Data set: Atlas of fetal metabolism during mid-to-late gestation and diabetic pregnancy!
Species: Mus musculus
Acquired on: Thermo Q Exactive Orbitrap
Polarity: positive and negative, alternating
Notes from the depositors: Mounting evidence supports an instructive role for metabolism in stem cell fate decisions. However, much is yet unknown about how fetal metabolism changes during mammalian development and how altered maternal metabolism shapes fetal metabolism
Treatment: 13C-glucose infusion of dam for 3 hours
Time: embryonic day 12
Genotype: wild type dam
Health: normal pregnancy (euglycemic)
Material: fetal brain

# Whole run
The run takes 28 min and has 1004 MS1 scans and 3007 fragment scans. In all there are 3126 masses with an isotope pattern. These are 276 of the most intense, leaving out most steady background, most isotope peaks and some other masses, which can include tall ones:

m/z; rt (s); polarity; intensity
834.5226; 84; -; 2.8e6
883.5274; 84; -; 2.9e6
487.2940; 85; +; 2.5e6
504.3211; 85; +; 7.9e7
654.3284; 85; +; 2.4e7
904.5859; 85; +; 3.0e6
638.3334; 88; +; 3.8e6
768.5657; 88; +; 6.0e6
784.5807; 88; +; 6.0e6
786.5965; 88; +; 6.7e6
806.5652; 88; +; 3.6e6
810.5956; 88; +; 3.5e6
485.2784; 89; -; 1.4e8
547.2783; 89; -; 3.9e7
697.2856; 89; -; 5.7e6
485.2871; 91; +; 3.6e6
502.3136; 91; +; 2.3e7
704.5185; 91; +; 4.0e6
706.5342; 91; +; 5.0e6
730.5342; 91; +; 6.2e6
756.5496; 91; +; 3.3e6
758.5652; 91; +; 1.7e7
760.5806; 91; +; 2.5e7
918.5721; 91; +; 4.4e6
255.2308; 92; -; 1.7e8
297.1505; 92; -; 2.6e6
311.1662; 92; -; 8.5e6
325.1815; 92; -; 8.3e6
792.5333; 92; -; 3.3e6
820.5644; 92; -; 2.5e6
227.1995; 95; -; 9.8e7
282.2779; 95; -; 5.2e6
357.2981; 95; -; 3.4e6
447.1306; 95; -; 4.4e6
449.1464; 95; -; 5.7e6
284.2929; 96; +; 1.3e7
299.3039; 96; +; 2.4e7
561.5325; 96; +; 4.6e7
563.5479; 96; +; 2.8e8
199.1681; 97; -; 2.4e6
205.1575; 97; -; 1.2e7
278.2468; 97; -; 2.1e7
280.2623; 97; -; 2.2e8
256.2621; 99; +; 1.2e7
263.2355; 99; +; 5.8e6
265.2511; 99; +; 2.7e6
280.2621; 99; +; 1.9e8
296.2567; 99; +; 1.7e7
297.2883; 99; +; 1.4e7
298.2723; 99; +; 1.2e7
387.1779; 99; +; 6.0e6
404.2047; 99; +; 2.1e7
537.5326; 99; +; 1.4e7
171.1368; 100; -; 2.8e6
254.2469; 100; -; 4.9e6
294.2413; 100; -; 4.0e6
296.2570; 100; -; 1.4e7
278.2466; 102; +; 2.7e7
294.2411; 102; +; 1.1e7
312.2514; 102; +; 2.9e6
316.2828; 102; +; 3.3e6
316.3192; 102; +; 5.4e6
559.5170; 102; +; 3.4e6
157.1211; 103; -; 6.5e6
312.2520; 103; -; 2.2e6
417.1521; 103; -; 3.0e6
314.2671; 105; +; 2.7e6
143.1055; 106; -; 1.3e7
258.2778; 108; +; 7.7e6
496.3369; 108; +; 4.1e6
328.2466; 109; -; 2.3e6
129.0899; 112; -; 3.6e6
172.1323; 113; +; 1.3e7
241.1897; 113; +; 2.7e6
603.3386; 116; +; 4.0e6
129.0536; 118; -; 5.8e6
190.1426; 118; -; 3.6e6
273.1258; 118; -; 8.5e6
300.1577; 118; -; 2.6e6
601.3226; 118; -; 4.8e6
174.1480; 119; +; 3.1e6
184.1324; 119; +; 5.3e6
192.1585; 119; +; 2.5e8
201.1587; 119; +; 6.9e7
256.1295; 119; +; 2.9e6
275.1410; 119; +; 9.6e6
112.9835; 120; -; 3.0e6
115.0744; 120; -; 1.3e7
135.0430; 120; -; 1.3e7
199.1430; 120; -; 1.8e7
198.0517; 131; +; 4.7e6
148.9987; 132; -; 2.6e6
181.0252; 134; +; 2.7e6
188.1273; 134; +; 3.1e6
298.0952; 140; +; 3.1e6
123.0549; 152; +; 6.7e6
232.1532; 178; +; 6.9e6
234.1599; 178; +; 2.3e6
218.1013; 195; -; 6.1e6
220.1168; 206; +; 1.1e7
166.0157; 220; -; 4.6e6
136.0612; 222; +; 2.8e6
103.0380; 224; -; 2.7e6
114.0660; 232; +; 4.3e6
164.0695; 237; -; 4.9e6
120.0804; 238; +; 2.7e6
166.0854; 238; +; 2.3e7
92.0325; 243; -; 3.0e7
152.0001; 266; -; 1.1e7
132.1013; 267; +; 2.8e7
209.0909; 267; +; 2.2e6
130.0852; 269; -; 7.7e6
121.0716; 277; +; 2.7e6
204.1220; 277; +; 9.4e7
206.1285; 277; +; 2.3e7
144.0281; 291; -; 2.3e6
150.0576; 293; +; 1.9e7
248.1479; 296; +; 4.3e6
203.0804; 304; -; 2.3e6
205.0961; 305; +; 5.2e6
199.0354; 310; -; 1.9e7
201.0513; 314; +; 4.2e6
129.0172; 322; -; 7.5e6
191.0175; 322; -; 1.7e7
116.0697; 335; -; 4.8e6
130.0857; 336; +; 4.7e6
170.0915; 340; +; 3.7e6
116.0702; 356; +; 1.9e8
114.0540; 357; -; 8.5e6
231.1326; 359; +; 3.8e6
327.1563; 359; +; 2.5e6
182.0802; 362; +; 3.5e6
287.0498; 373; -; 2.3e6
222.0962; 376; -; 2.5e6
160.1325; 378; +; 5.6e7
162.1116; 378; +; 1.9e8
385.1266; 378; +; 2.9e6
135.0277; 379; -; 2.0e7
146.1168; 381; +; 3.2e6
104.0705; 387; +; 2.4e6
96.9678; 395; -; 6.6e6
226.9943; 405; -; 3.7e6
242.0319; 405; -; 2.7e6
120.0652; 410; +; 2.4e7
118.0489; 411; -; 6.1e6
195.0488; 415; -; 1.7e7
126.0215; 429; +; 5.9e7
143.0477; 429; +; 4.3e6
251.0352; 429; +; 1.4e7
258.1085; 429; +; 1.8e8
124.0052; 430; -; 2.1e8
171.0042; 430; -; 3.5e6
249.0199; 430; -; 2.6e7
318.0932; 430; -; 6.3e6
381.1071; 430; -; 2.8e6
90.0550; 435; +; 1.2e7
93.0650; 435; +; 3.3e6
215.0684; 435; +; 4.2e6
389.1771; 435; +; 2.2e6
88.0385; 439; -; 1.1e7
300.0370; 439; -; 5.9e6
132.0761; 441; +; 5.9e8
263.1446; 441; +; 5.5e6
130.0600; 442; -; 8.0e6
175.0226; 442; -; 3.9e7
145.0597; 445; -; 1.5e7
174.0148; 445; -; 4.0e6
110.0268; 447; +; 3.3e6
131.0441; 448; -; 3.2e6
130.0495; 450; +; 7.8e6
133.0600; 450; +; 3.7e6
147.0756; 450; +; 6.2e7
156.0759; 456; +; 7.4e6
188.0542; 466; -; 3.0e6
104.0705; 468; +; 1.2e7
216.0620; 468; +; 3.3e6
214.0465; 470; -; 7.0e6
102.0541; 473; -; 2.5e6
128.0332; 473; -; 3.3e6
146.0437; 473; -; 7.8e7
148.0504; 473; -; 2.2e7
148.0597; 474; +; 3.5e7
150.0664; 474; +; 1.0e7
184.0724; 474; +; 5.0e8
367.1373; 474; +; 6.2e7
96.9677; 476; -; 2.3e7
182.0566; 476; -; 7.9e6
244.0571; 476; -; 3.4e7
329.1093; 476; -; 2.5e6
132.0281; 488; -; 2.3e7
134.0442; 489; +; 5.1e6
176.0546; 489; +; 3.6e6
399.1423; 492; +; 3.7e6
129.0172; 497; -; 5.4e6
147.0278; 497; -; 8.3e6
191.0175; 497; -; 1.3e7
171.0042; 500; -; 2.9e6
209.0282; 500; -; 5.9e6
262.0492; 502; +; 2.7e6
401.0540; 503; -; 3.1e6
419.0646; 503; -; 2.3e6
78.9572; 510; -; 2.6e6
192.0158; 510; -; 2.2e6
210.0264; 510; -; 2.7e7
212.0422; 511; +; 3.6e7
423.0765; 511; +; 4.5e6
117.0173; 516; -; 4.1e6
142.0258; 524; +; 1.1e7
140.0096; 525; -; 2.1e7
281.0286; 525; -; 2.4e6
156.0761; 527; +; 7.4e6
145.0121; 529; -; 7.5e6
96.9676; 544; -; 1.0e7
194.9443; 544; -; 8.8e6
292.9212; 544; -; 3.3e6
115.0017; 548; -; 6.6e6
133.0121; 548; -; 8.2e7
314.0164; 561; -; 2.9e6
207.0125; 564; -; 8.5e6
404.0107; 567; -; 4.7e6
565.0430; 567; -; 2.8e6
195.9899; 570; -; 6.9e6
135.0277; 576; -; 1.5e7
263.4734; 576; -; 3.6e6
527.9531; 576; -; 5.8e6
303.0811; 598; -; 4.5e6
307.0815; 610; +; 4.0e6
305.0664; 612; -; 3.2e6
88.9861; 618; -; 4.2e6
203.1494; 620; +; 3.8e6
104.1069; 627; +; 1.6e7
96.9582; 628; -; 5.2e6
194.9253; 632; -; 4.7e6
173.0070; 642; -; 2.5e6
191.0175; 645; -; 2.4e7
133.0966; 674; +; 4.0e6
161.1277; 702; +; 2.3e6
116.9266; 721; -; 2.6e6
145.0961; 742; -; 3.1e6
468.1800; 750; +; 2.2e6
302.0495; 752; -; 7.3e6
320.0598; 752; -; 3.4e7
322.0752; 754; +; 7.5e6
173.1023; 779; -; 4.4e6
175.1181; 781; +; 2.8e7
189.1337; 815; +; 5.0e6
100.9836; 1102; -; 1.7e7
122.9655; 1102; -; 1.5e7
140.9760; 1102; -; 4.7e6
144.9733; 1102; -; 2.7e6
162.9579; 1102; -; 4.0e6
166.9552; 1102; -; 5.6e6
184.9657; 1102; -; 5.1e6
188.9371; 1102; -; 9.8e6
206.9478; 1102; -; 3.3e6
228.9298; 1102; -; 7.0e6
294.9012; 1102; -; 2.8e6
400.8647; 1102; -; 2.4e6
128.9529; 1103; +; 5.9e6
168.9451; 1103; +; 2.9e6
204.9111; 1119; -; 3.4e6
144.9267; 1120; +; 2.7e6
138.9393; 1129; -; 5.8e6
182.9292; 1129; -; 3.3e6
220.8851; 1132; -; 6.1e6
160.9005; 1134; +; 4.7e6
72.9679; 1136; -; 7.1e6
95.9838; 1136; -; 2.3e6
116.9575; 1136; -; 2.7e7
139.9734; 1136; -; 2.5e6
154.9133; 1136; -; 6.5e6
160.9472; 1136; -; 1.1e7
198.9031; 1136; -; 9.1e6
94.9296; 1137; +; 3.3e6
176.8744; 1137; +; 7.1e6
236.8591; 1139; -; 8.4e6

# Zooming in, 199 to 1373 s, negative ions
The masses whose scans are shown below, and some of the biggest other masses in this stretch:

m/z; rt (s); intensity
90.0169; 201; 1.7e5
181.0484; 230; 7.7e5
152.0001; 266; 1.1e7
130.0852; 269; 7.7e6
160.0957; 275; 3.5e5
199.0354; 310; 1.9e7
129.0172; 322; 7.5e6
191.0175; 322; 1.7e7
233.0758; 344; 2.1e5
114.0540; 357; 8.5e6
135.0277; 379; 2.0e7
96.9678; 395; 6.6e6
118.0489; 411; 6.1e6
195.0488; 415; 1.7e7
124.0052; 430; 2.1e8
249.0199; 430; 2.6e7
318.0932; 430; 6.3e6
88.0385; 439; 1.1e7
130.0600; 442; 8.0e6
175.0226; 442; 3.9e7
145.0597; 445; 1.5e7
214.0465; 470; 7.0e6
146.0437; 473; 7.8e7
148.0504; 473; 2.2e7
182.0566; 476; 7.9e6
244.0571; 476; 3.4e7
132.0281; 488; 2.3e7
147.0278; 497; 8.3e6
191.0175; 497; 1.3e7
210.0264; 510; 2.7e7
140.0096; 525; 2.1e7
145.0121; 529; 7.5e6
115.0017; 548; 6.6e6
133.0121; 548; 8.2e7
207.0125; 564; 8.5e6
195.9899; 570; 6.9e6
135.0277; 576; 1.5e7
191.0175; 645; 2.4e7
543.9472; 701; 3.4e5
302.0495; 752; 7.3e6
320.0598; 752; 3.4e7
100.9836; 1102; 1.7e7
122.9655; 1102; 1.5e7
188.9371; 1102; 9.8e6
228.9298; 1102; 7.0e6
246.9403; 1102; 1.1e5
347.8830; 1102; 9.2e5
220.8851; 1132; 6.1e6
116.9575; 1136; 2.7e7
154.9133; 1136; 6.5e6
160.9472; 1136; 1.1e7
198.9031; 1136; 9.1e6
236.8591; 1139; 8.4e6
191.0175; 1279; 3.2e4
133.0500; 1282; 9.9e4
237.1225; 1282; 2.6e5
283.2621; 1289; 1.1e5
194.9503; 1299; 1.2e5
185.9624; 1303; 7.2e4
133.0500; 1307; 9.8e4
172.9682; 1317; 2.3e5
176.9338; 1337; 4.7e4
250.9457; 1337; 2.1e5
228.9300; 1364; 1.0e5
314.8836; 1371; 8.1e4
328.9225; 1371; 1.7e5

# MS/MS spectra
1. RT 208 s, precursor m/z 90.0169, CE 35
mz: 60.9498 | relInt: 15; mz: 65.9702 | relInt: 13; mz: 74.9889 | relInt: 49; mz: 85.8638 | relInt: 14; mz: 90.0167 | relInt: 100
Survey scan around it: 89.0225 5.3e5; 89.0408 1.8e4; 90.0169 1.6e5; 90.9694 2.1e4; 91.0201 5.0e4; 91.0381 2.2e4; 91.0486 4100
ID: Reads as inorganic or metal-containing ion.

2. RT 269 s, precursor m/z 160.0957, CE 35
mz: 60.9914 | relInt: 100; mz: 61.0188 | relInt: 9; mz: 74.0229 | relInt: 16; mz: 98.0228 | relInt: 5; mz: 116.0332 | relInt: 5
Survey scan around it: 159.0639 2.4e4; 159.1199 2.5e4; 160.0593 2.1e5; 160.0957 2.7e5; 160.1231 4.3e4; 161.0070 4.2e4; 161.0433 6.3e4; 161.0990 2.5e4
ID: Ion formula probably C7H14NO3-. Some main peaks are unassigned, so the spectrum may be mixed. The spectrum may be mixed.

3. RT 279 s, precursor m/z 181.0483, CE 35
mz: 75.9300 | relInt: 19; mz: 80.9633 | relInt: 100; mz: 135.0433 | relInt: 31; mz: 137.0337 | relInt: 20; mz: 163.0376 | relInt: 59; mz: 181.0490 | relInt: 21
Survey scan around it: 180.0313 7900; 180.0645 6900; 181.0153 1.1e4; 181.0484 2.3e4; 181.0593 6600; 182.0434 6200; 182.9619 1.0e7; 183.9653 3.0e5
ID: Mass differences fit H2O to 163.0376, CH2O2 to 135.0433. No formula scored well. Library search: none. The spectrum may be mixed.

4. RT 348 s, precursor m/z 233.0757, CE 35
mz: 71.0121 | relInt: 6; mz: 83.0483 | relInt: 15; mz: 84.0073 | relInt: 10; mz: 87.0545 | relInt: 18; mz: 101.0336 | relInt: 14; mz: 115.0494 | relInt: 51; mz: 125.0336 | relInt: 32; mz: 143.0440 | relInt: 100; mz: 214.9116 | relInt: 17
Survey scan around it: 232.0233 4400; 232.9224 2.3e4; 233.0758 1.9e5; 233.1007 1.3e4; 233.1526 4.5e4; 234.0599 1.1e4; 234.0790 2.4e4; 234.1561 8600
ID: Ion formula probably C8H13N2O6-. This spectrum alone may not be enough to confirm it.

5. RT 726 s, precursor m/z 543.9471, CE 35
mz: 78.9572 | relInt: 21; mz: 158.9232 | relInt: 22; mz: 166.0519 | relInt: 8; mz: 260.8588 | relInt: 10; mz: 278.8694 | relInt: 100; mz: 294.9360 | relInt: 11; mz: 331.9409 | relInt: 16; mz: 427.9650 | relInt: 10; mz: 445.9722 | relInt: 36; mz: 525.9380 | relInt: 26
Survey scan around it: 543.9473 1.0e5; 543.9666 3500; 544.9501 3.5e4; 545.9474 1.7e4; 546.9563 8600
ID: Reads as inorganic or metal-containing ion.

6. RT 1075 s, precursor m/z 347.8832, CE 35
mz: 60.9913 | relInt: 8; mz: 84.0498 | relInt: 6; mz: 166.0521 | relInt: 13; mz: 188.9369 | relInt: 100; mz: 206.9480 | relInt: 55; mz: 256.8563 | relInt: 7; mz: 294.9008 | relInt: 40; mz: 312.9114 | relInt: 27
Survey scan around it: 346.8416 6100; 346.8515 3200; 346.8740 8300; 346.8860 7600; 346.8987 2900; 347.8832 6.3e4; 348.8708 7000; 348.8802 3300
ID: Reads as inorganic or metal-containing ion.

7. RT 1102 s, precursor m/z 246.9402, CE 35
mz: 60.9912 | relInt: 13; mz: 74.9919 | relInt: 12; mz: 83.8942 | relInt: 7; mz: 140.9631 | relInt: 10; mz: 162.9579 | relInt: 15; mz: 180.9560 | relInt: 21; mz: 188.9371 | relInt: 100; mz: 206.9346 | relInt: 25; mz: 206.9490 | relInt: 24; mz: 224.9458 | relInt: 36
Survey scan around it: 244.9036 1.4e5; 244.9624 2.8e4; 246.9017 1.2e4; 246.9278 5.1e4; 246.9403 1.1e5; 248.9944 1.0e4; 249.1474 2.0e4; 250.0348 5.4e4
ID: Reads as inorganic or metal-containing ion.

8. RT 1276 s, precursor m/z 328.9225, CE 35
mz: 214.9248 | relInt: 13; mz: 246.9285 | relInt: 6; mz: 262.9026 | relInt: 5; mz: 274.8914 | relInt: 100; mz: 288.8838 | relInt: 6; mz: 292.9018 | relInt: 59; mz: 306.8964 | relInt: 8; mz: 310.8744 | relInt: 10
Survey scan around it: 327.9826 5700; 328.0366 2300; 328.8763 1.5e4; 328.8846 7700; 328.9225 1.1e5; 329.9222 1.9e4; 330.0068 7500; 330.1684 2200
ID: Reads as inorganic or metal-containing ion.

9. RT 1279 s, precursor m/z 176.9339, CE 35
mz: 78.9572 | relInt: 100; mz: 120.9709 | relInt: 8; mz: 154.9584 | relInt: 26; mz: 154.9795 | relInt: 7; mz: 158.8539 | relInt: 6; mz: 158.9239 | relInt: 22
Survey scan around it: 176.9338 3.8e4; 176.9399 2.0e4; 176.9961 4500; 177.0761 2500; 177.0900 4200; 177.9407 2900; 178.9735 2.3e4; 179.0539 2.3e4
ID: Reads as inorganic or metal-containing ion.

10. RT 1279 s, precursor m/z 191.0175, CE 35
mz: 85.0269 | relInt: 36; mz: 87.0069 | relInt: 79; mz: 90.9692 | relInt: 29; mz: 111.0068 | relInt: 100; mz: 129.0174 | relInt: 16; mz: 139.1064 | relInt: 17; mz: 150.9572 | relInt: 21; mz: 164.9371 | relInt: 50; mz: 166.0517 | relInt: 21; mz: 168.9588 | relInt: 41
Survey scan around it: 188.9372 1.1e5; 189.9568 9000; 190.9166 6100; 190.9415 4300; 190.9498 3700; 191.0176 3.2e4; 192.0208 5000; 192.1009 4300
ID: Ion formula C6H7O7-; adduct and structure open. A better scan would help confirm this. Some main peaks are unassigned, so the spectrum may be mixed.

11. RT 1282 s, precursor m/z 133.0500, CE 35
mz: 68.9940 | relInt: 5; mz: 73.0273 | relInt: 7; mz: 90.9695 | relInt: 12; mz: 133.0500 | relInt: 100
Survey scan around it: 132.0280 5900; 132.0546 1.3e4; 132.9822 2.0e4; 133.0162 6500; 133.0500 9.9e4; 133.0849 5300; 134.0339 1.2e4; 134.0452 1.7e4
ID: Ion formula probably C5H9O4-. A better scan would help confirm this.

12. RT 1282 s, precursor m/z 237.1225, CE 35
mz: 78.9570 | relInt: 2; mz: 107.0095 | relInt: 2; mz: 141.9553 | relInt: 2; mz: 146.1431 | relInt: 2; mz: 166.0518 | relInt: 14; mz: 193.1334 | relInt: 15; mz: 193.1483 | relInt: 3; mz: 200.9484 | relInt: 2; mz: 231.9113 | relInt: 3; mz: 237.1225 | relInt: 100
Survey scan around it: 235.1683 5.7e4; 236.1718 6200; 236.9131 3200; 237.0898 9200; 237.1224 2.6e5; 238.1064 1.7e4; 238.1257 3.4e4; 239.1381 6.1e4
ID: Ion formula probably C12H17N2O3-. A better scan would help confirm this.

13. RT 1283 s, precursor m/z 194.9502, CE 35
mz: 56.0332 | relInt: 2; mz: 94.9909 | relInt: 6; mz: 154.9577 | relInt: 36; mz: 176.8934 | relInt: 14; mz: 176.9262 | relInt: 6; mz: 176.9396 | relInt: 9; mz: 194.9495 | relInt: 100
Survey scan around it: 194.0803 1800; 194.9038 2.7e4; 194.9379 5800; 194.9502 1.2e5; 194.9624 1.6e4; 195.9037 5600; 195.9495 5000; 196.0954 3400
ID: Reads as inorganic or metal-containing ion.

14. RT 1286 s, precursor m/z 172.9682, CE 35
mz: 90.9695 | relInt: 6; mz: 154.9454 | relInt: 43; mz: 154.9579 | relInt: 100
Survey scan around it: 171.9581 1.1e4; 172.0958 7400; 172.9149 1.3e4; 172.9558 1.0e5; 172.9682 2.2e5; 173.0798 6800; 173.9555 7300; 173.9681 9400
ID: Reads as inorganic or metal-containing ion.

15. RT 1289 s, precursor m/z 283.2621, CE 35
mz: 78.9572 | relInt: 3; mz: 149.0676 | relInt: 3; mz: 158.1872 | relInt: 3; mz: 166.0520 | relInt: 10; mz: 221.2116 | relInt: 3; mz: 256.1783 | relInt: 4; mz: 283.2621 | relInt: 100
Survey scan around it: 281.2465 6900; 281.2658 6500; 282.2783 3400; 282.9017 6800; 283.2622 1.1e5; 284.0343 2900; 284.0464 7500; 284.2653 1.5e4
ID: Ion formula probably C18H35O2-.

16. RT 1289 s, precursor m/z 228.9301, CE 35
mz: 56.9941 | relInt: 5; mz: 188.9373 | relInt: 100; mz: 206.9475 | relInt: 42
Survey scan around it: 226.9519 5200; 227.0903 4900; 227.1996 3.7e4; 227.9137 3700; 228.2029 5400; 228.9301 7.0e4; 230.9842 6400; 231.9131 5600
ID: Reads as inorganic or metal-containing ion.

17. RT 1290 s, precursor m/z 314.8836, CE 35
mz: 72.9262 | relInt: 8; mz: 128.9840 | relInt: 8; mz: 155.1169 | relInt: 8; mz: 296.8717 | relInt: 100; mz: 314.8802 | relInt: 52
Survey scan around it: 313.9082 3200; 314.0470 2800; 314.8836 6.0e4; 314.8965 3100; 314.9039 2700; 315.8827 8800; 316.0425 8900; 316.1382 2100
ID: Reads as inorganic or metal-containing ion.

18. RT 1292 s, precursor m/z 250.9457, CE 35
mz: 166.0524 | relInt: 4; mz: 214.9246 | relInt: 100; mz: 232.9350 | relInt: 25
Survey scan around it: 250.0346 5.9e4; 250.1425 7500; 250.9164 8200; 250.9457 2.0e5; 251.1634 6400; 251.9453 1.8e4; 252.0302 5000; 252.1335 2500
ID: Reads as inorganic or metal-containing ion.

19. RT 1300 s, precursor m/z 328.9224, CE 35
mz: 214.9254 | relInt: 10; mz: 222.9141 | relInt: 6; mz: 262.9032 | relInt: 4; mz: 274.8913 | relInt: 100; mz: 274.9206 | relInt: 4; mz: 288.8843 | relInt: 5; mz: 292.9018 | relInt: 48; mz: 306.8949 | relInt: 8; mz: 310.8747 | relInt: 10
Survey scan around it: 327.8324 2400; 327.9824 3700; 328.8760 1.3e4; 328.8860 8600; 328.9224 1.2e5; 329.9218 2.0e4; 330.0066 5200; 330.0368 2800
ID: Reads as inorganic or metal-containing ion.

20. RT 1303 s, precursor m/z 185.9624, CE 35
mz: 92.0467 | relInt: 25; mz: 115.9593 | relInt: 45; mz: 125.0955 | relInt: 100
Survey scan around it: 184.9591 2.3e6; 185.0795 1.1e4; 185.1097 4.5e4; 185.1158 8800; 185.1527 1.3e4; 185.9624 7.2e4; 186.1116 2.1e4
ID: Reads as inorganic or metal-containing ion. A better scan would help confirm this.

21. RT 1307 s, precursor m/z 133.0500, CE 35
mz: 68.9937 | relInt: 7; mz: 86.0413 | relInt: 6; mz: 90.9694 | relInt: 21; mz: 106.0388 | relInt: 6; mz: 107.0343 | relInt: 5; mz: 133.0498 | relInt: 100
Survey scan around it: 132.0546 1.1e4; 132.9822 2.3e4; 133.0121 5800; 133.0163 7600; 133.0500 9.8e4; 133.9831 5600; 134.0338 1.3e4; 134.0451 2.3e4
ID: Ion formula C5H9O4-; adduct and structure open.

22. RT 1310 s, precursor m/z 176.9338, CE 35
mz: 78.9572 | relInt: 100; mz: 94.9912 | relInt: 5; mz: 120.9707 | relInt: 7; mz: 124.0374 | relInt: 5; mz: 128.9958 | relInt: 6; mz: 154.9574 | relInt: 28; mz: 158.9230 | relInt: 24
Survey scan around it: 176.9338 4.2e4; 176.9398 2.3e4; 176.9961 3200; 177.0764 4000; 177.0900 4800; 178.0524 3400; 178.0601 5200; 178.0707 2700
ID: Reads as inorganic or metal-containing ion.

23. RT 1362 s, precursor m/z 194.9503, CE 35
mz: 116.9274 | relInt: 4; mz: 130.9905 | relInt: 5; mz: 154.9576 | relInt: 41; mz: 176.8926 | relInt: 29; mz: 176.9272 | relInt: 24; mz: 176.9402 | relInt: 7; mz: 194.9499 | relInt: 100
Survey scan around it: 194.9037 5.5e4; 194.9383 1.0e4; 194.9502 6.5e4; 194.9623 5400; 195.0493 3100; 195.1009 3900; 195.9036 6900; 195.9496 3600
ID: Reads as inorganic or metal-containing ion. The spectrum may be mixed.

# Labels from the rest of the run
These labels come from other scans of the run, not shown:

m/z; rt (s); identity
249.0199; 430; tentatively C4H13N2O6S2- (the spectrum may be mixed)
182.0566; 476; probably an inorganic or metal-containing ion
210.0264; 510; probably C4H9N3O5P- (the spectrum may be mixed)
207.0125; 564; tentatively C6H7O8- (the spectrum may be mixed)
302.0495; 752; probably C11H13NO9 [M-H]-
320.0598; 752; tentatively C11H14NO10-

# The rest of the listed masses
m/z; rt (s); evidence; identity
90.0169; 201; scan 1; probably an inorganic or metal-containing ion
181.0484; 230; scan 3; not assigned
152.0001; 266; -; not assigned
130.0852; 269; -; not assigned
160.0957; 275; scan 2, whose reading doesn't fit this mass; not assigned
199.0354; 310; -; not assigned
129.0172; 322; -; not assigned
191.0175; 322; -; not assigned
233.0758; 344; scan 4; tentatively C8H13N2O6-
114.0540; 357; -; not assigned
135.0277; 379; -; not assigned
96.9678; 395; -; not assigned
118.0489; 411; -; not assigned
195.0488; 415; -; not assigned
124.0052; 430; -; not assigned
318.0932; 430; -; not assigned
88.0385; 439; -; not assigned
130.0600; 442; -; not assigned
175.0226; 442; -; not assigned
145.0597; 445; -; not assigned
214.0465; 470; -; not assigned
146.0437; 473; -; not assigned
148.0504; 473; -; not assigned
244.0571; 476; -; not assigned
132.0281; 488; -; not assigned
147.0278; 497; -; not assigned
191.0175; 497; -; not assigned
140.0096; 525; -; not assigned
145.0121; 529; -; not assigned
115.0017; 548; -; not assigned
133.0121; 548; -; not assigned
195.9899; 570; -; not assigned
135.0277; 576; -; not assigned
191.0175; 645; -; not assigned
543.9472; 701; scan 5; probably an inorganic or metal-containing ion
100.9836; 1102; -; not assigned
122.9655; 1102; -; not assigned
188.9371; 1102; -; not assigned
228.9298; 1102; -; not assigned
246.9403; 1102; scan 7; probably an inorganic or metal-containing ion
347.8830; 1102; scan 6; probably an inorganic or metal-containing ion
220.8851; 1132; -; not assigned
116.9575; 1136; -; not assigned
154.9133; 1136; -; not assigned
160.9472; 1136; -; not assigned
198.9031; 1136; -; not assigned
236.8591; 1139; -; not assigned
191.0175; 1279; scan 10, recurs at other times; probably C6H7O7- (the spectrum may be mixed) (perhaps background, or a peak's tail)
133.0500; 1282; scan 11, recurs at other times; tentatively C5H9O4- (perhaps background, or a peak's tail)
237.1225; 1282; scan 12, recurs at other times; tentatively C12H17N2O3- (perhaps background, or a peak's tail)
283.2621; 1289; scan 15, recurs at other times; tentatively C18H35O2- (perhaps background, or a peak's tail)
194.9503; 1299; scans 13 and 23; probably an inorganic or metal-containing ion
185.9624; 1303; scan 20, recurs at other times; probably an inorganic or metal-containing ion (perhaps background, or a peak's tail)
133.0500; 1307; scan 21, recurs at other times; probably C5H9O4- (perhaps background, or a peak's tail)
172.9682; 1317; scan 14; probably an inorganic or metal-containing ion
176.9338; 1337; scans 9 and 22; probably an inorganic or metal-containing ion
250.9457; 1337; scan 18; probably an inorganic or metal-containing ion
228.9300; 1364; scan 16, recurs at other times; probably an inorganic or metal-containing ion (perhaps background, or a peak's tail)
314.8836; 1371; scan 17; probably an inorganic or metal-containing ion
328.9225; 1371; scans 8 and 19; probably an inorganic or metal-containing ion